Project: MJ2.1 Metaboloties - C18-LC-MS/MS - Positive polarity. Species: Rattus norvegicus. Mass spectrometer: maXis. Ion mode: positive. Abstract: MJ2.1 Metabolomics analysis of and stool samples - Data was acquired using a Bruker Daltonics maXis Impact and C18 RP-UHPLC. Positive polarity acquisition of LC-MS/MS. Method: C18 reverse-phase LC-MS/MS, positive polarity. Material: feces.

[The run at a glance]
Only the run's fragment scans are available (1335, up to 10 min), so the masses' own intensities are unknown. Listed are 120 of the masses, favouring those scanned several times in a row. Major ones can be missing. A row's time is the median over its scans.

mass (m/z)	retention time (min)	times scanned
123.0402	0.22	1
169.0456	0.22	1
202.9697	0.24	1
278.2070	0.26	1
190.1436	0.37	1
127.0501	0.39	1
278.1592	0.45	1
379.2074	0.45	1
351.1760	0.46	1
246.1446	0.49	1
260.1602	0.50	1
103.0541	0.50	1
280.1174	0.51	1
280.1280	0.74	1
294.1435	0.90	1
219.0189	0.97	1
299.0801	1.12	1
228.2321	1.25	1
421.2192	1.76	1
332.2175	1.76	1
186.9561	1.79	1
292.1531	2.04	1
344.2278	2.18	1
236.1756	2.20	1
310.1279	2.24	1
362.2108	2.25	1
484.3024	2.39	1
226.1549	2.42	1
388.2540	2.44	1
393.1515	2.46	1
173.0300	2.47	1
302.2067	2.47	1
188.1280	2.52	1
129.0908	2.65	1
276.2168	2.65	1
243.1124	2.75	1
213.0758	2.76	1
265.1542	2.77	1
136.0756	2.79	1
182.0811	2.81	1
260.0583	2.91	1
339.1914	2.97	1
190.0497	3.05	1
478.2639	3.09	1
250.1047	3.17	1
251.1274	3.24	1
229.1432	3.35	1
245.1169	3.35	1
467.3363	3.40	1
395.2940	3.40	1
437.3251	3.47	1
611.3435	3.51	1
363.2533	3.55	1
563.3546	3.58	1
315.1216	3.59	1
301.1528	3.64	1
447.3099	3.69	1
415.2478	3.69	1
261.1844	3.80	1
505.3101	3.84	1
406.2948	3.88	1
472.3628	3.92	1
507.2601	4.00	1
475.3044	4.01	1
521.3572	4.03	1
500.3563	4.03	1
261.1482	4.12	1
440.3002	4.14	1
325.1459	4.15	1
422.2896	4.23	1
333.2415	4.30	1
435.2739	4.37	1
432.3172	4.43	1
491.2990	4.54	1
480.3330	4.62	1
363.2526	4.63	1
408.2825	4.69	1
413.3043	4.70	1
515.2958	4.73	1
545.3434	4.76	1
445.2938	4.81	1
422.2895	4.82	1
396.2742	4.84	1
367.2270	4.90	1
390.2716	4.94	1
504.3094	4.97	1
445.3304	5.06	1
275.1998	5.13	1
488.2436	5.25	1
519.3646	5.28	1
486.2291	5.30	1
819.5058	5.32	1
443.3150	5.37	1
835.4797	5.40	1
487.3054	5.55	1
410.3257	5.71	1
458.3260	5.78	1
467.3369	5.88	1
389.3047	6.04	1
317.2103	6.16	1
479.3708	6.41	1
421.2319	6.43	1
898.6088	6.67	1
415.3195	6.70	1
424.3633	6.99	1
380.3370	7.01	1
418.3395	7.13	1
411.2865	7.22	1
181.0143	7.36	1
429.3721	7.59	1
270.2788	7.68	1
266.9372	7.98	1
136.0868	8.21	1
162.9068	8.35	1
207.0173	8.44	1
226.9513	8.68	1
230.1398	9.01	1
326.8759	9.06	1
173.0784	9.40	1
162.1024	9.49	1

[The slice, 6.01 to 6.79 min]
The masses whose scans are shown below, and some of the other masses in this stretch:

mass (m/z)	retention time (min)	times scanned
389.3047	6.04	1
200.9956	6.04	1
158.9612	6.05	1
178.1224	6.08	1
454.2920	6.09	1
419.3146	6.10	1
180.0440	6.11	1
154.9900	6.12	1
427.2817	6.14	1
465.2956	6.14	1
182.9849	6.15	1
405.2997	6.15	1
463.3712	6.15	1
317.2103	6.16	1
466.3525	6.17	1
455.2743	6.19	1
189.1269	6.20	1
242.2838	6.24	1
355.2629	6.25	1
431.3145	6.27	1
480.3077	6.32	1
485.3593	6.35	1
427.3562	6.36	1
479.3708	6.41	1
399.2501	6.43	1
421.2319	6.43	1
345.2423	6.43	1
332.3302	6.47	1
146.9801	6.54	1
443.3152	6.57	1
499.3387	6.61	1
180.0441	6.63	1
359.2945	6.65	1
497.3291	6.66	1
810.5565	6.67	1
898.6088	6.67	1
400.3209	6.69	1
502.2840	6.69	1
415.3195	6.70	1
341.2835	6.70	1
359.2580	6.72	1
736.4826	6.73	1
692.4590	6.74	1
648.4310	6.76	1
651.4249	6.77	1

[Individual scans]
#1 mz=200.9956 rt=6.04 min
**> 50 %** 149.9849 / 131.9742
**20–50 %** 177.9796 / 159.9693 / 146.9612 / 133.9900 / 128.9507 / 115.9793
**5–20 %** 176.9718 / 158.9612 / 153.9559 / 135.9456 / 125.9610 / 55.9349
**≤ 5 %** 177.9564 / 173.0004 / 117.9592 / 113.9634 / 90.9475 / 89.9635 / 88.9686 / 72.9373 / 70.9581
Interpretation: Likely inorganic or metal-containing ion.

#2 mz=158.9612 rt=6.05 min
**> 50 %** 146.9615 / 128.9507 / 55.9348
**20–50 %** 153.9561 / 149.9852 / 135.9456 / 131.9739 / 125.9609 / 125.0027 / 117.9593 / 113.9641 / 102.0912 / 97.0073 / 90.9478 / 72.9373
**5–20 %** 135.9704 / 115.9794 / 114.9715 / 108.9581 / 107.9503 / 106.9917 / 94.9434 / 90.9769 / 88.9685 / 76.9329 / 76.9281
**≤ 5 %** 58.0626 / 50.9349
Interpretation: Likely inorganic or metal-containing ion.

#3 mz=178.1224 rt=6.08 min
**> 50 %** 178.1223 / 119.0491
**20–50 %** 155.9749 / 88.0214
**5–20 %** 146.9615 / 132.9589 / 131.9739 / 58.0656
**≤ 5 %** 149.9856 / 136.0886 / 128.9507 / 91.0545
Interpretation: Composition C11H16NO+; not identified further.

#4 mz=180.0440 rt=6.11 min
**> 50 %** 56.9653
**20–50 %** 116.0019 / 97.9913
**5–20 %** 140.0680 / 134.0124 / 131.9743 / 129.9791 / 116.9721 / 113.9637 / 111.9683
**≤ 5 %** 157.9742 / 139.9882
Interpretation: Reads as calcium adduct ion (CaC6H10N3O+).

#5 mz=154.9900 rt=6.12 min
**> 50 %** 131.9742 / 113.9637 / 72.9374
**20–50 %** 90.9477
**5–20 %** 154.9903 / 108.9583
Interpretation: Likely inorganic or metal-containing ion.

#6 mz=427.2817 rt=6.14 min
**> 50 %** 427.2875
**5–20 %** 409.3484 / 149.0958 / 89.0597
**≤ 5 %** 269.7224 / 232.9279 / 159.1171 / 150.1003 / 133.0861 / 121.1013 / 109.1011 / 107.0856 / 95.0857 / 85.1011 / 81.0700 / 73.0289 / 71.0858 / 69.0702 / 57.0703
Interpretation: By mass alone: 159.1171 C12H15+, 149.0958 C10H13O+, 133.0861 C6H13O3+, 121.1013 C9H13+, 109.1011 C8H13+, 107.0856 C8H11+, 95.0857 C7H11+, 89.0597 C4H9O2+, 85.1011 C6H13+, 81.0700 C6H9+, 73.0289 C3H5O2+, 71.0858 C5H11+, 69.0702 C5H9+, 57.0703 C4H9+. Often a marker: 133.0861 (polyethylene glycol unit), 89.0597 (polyethylene glycol unit); isomers are possible.

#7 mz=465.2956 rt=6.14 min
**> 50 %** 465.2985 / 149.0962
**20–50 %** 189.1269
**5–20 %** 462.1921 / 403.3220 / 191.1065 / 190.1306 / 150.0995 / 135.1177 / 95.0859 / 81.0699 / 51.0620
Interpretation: Ion formula probably C28H42NaO4+. This ion alone may not settle the call.
Assigned peaks: m/z 465.2985 precursor; m/z 191.1065 C12H15O2+; m/z 189.1269 C13H17O+; m/z 149.0962 C10H13O+; m/z 135.1177 C10H15+; m/z 95.0859 C7H11+; m/z 81.0699 C6H9+

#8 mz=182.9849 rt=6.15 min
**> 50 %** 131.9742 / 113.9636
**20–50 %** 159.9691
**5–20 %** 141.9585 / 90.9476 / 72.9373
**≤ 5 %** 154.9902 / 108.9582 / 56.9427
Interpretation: Likely inorganic or metal-containing ion.

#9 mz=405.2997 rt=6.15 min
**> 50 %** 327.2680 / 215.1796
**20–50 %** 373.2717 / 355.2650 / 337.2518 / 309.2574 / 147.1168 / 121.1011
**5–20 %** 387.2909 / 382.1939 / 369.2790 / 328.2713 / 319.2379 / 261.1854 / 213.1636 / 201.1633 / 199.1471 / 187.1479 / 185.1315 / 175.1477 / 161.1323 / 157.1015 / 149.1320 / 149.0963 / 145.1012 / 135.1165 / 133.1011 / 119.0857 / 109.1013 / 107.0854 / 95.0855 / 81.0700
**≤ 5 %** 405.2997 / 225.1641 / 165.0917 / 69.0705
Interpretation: [M+H]+ of C25H40O4; best candidate, uncertain: methyl (3alpha)-3-hydroxy-12-oxocholan-24-oate, COC(=O)CCC(C)C1CCC2C3CCC4CC(O)CCC4(C)C3CC(=O)C12C. Class: Steroids and steroid derivatives.
Assigned peaks: m/z 405.2997 precursor; m/z 387.2909 C25H39O3+; m/z 369.2790 C25H37O2+; m/z 337.2518 C24H33O+; m/z 327.2680 C23H35O+; m/z 309.2574 C23H33+; m/z 261.1854 C17H25O2+; m/z 215.1796 C16H23+; m/z 213.1636 C16H21+; m/z 201.1633 C15H21+; m/z 199.1471 C15H19+; m/z 187.1479 C14H19+; m/z 185.1315 C14H17+; m/z 175.1477 C13H19+; m/z 165.0917 C10H13O2+; m/z 161.1323 C12H17+; m/z 157.1015 C12H13+; m/z 149.1320 C11H17+; m/z 149.0963 C10H13O+; m/z 147.1168 C11H15+; m/z 145.1012 C11H13+; m/z 135.1165 C10H15+; m/z 133.1011 C10H13+; m/z 121.1011 C9H13+; m/z 119.0857 C9H11+; m/z 109.1013 C8H13+; m/z 107.0854 C8H11+; m/z 95.0855 C7H11+; m/z 81.0700 C6H9+; m/z 69.0705 C5H9+
Chance of each structure for C25H40O4 [M+H]+: methyl (3alpha)-3-hydroxy-12-oxocholan-24-oate, COC(=O)CCC(C)C1CCC2C3CCC4CC(O)CCC4(C)C3CC(=O)C12C (0.52); COC(=O)CCC(C)C1CCC2C3CCC4CCCCC4(C)C3C(O)C(=O)C12C (0.08); 7b-Hydroxy-3-oxo-5b-cholan-24-oate, COC(=O)CCC(C)C1CCC2C3C(O)CC4CC(=O)CCC4(C)C3CCC12C (0.07); COC1CCC2(C)C(CCC3C2CC(=O)C2(C)C(C(C)CCC(=O)O)CCC32)C1 (0.05); not listed (0.28)

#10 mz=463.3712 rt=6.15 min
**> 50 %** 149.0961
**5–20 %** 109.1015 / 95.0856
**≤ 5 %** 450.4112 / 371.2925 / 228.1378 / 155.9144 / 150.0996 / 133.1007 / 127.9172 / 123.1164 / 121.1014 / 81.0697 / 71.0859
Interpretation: Formula candidates: C28H51N2OS+ 0.27. By mass alone: 149.0961 C10H13O+, 109.1015 C8H13+, 95.0856 C7H11+.

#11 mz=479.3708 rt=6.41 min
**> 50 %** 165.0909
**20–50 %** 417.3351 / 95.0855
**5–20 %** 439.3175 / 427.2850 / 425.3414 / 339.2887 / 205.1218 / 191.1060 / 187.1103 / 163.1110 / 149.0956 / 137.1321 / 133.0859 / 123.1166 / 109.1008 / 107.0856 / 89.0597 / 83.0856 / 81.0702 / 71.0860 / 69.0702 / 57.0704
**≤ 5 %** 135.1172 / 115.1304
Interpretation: Likely formula C29H50O5 ([M+H]+, ion C29H51O5+). Class: Prenol lipids.
Assigned peaks: m/z 425.3414 C29H45O2+; m/z 417.3351 C27H45O3+; m/z 339.2887 C21H39O3+; m/z 205.1218 C13H17O2+; m/z 191.1060 C12H15O2+; m/z 165.0909 C10H13O2+; m/z 163.1110 C11H15O+; m/z 149.0956 C10H13O+; m/z 137.1321 C10H17+; m/z 135.1172 C10H15+; m/z 123.1166 C9H15+; m/z 109.1008 C8H13+; m/z 107.0856 C8H11+; m/z 95.0855 C7H11+; m/z 83.0856 C6H11+; m/z 81.0702 C6H9+; m/z 71.0860 C5H11+; m/z 69.0702 C5H9+; m/z 57.0704 C4H9+

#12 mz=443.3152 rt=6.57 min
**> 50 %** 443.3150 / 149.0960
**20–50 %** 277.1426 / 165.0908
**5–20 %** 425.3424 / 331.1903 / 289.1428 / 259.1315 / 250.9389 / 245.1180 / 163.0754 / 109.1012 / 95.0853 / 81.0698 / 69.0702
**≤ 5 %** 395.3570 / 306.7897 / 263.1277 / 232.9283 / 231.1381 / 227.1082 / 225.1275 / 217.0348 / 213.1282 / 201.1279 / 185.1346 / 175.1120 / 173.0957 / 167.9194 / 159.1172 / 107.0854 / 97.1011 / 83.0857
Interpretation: Composition C28H43O4+; not identified further.
Assigned peaks: m/z 443.3150 precursor; m/z 331.1903 C20H27O4+; m/z 289.1428 C17H21O4+; m/z 277.1426 C16H21O4+; m/z 263.1277 C15H19O4+; m/z 245.1180 C15H17O3+; m/z 231.1381 C15H19O2+; m/z 225.1275 C16H17O+; m/z 213.1282 C15H17O+; m/z 201.1279 C14H17O+; m/z 175.1120 C12H15O+; m/z 173.0957 C12H13O+; m/z 165.0908 C10H13O2+; m/z 163.0754 C10H11O2+; m/z 159.1172 C12H15+; m/z 149.0960 C10H13O+; m/z 109.1012 C8H13+; m/z 107.0854 C8H11+; m/z 97.1011 C7H13+; m/z 95.0853 C7H11+; m/z 83.0857 C6H11+; m/z 81.0698 C6H9+; m/z 69.0702 C5H9+

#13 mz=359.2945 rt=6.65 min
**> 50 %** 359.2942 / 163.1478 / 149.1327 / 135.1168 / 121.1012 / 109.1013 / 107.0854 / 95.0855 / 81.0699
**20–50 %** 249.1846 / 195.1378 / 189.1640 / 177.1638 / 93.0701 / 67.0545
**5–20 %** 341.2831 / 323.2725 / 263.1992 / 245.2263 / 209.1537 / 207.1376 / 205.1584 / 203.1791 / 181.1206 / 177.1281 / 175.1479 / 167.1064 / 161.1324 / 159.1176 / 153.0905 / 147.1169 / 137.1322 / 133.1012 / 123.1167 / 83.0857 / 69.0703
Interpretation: Composition C24H39O2+; not identified further. Class: Steroids and steroid derivatives.
Assigned peaks: m/z 359.2942 precursor; m/z 341.2831 C24H37O+; m/z 323.2725 C24H35+; m/z 249.1846 C16H25O2+; m/z 245.2263 C18H29+; m/z 209.1537 C13H21O2+; m/z 207.1376 C13H19O2+; m/z 205.1584 C14H21O+; m/z 203.1791 C15H23+; m/z 195.1378 C12H19O2+; m/z 189.1640 C14H21+; m/z 177.1638 C13H21+; m/z 177.1281 C12H17O+; m/z 175.1479 C13H19+; m/z 167.1064 C10H15O2+; m/z 163.1478 C12H19+; m/z 161.1324 C12H17+; m/z 159.1176 C12H15+; m/z 153.0905 C9H13O2+; m/z 149.1327 C11H17+; m/z 147.1169 C11H15+; m/z 137.1322 C10H17+; m/z 135.1168 C10H15+; m/z 133.1012 C10H13+; m/z 123.1167 C9H15+; m/z 121.1012 C9H13+; m/z 109.1013 C8H13+; m/z 107.0854 C8H11+; m/z 95.0855 C7H11+; m/z 93.0701 C7H9+; m/z 83.0857 C6H11+; m/z 81.0699 C6H9+; m/z 69.0703 C5H9+; m/z 67.0545 C5H7+

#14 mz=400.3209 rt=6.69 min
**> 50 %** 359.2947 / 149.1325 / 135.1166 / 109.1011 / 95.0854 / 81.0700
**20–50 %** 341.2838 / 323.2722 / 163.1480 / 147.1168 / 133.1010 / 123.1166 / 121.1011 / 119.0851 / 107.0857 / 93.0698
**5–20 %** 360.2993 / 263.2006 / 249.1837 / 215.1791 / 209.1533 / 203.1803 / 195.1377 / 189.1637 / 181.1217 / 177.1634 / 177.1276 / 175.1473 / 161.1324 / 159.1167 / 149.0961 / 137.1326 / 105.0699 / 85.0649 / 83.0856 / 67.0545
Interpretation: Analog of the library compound (CC(CCC(=O)O)C1CCC2C3CCC4CC(NCC(=O)O)CCC4(C)C3CCC12C); mass difference -34.0055, -H2O2. (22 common, 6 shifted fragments) Likely C26H41NO2, observed as [M+H]+. Treat the relationship as a lead only.
Assigned peaks: m/z 359.2947 C24H39O2+; m/z 341.2838 C24H37O+; m/z 323.2722 C24H35+; m/z 263.2006 C17H27O2+; m/z 215.1791 C16H23+; m/z 209.1533 C13H21O2+; m/z 203.1803 C15H23+; m/z 195.1377 C12H19O2+; m/z 189.1637 C14H21+; m/z 181.1217 C11H17O2+; m/z 177.1634 C13H21+; m/z 177.1276 C12H17O+; m/z 175.1473 C13H19+; m/z 163.1480 C12H19+; m/z 161.1324 C12H17+; m/z 149.1325 C11H17+; m/z 147.1168 C11H15+; m/z 137.1326 C10H17+; m/z 135.1166 C10H15+; m/z 133.1010 C10H13+; m/z 123.1166 C9H15+; m/z 121.1011 C9H13+; m/z 119.0851 C9H11+; m/z 109.1011 C8H13+; m/z 107.0857 C8H11+; m/z 95.0854 C7H11+; m/z 93.0698 C7H9+; m/z 83.0856 C6H11+; m/z 81.0700 C6H9+

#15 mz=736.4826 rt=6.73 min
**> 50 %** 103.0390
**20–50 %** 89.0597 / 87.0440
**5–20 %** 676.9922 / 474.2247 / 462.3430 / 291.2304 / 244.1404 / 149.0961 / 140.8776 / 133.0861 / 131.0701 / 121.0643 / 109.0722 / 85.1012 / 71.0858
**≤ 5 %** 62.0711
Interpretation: Likely formula C37H66O13 ([M+NH4]+, ion C37H70NO13+).
Assigned peaks: m/z 462.3430 C24H48NO7+; m/z 149.0961 C10H13O+; m/z 133.0861 C6H13O3+; m/z 131.0701 C6H11O3+; m/z 121.0643 C8H9O+; m/z 103.0390 C4H7O3+; m/z 89.0597 C4H9O2+; m/z 87.0440 C4H7O2+; m/z 85.1012 C6H13+; m/z 71.0858 C5H11+
Chance of each structure for C37H66O13 [M+NH4]+: CCCCCCCCCc1ccc(OCCOCCOCCOCCOCCOCCOCCOCCOCCOCCOCC(=O)O)cc1 (0.45); CCC(C)CCC(CC)c1ccc(OCCOCCOCCOCCOCCOCCOCCOCCOCCOCCOCC(=O)O)cc1 (0.07); not listed (0.48)

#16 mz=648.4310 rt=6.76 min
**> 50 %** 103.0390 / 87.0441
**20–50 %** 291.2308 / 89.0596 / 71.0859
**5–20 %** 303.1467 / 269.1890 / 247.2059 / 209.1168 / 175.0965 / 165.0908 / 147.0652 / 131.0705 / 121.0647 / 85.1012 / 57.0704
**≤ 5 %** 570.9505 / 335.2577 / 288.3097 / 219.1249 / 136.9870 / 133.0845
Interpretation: Likely formula C33H58O11 ([M+NH4]+, ion C33H62NO11+). Class: Phenol ethers.
Assigned peaks: m/z 335.2577 C21H35O3+; m/z 291.2308 C19H31O2+; m/z 269.1890 C19H25O+; m/z 247.2059 C17H27O+; m/z 209.1168 C12H17O3+; m/z 175.0965 C8H15O4+; m/z 165.0908 C10H13O2+; m/z 147.0652 C6H11O4+; m/z 131.0705 C6H11O3+; m/z 121.0647 C8H9O+; m/z 103.0390 C4H7O3+; m/z 89.0596 C4H9O2+; m/z 87.0441 C4H7O2+; m/z 85.1012 C6H13+; m/z 71.0859 C5H11+; m/z 57.0704 C4H9+
Chance of each structure for C33H58O11 [M+NH4]+: CCCCCCCCCc1ccc(OCCOCCOCCOCCOCCOCCOCCOCCOCC(=O)O)cc1 (in silico) (0.11); CCC(C)CCC(CC)c1ccc(OCCOCCOCCOCCOCCOCCOCCOCCOCC(=O)O)cc1 (0.05); not listed (0.84)

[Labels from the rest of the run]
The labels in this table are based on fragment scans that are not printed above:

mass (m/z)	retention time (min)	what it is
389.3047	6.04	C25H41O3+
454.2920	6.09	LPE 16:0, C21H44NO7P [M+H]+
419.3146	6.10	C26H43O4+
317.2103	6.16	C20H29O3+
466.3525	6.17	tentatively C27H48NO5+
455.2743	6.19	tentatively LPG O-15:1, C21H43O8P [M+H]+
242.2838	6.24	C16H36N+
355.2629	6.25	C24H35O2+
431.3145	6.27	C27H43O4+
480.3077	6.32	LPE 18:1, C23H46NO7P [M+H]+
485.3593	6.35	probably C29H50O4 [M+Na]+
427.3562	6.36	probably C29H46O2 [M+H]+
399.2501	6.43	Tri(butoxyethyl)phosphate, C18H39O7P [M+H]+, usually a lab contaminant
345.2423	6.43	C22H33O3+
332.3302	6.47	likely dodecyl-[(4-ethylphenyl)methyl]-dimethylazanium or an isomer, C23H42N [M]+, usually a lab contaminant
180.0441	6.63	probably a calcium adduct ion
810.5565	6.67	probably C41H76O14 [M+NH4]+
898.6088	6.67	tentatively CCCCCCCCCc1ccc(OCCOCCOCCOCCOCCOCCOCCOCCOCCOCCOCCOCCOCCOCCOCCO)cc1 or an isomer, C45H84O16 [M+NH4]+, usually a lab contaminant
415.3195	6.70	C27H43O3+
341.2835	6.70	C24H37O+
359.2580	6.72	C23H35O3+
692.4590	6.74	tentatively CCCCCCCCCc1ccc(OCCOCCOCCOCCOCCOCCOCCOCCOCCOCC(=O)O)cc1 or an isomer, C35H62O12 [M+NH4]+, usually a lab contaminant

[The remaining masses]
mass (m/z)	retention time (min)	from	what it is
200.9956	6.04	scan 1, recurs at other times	probably an inorganic or metal-containing ion (perhaps background, or a peak's tail)
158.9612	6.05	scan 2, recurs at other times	probably an inorganic or metal-containing ion (perhaps background, or a peak's tail)
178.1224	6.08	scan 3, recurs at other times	probably C11H16NO+ (perhaps background, or a peak's tail)
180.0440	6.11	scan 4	probably a calcium adduct ion
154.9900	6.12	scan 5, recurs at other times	probably an inorganic or metal-containing ion (perhaps background, or a peak's tail)
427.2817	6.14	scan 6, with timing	probably [M+Na]+ of the molecule that gives 405.2997 (C25H40O4)
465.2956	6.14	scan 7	tentatively C28H42NaO4+
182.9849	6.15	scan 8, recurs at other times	probably an inorganic or metal-containing ion (perhaps background, or a peak's tail)
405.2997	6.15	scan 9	tentatively methyl (3alpha)-3-hydroxy-12-oxocholan-24-oate, C25H40O4 [M+H]+
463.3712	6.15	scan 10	unassigned
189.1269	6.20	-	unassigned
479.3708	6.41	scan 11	probably C29H50O5 [M+H]+
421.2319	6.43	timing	probably [M+Na]+ of the molecule that gives 399.2501 (Tri(butoxyethyl)phosphate), usually a lab contaminant
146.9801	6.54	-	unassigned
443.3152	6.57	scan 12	C28H43O4+
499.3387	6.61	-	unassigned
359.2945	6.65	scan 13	C24H39O2+
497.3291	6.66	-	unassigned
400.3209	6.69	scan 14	probably C26H41NO2 [M+H]+
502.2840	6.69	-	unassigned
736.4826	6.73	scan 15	probably C37H66O13 [M+NH4]+
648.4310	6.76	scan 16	probably C33H58O11 [M+NH4]+
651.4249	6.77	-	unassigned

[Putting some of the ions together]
- At 6.15 min, 2 masses probably come from one molecule, tentatively methyl (3alpha)-3-hydroxy-12-oxocholan-24-oate (C25H40O4): 405.2997 [M+H]+ and 427.2817 [M+Na]+.
- At 6.43 min, 2 masses probably come from one molecule, Tri(butoxyethyl)phosphate (C18H39O7P), usually a lab contaminant: 399.2501 [M+H]+ and 421.2319 [M+Na]+.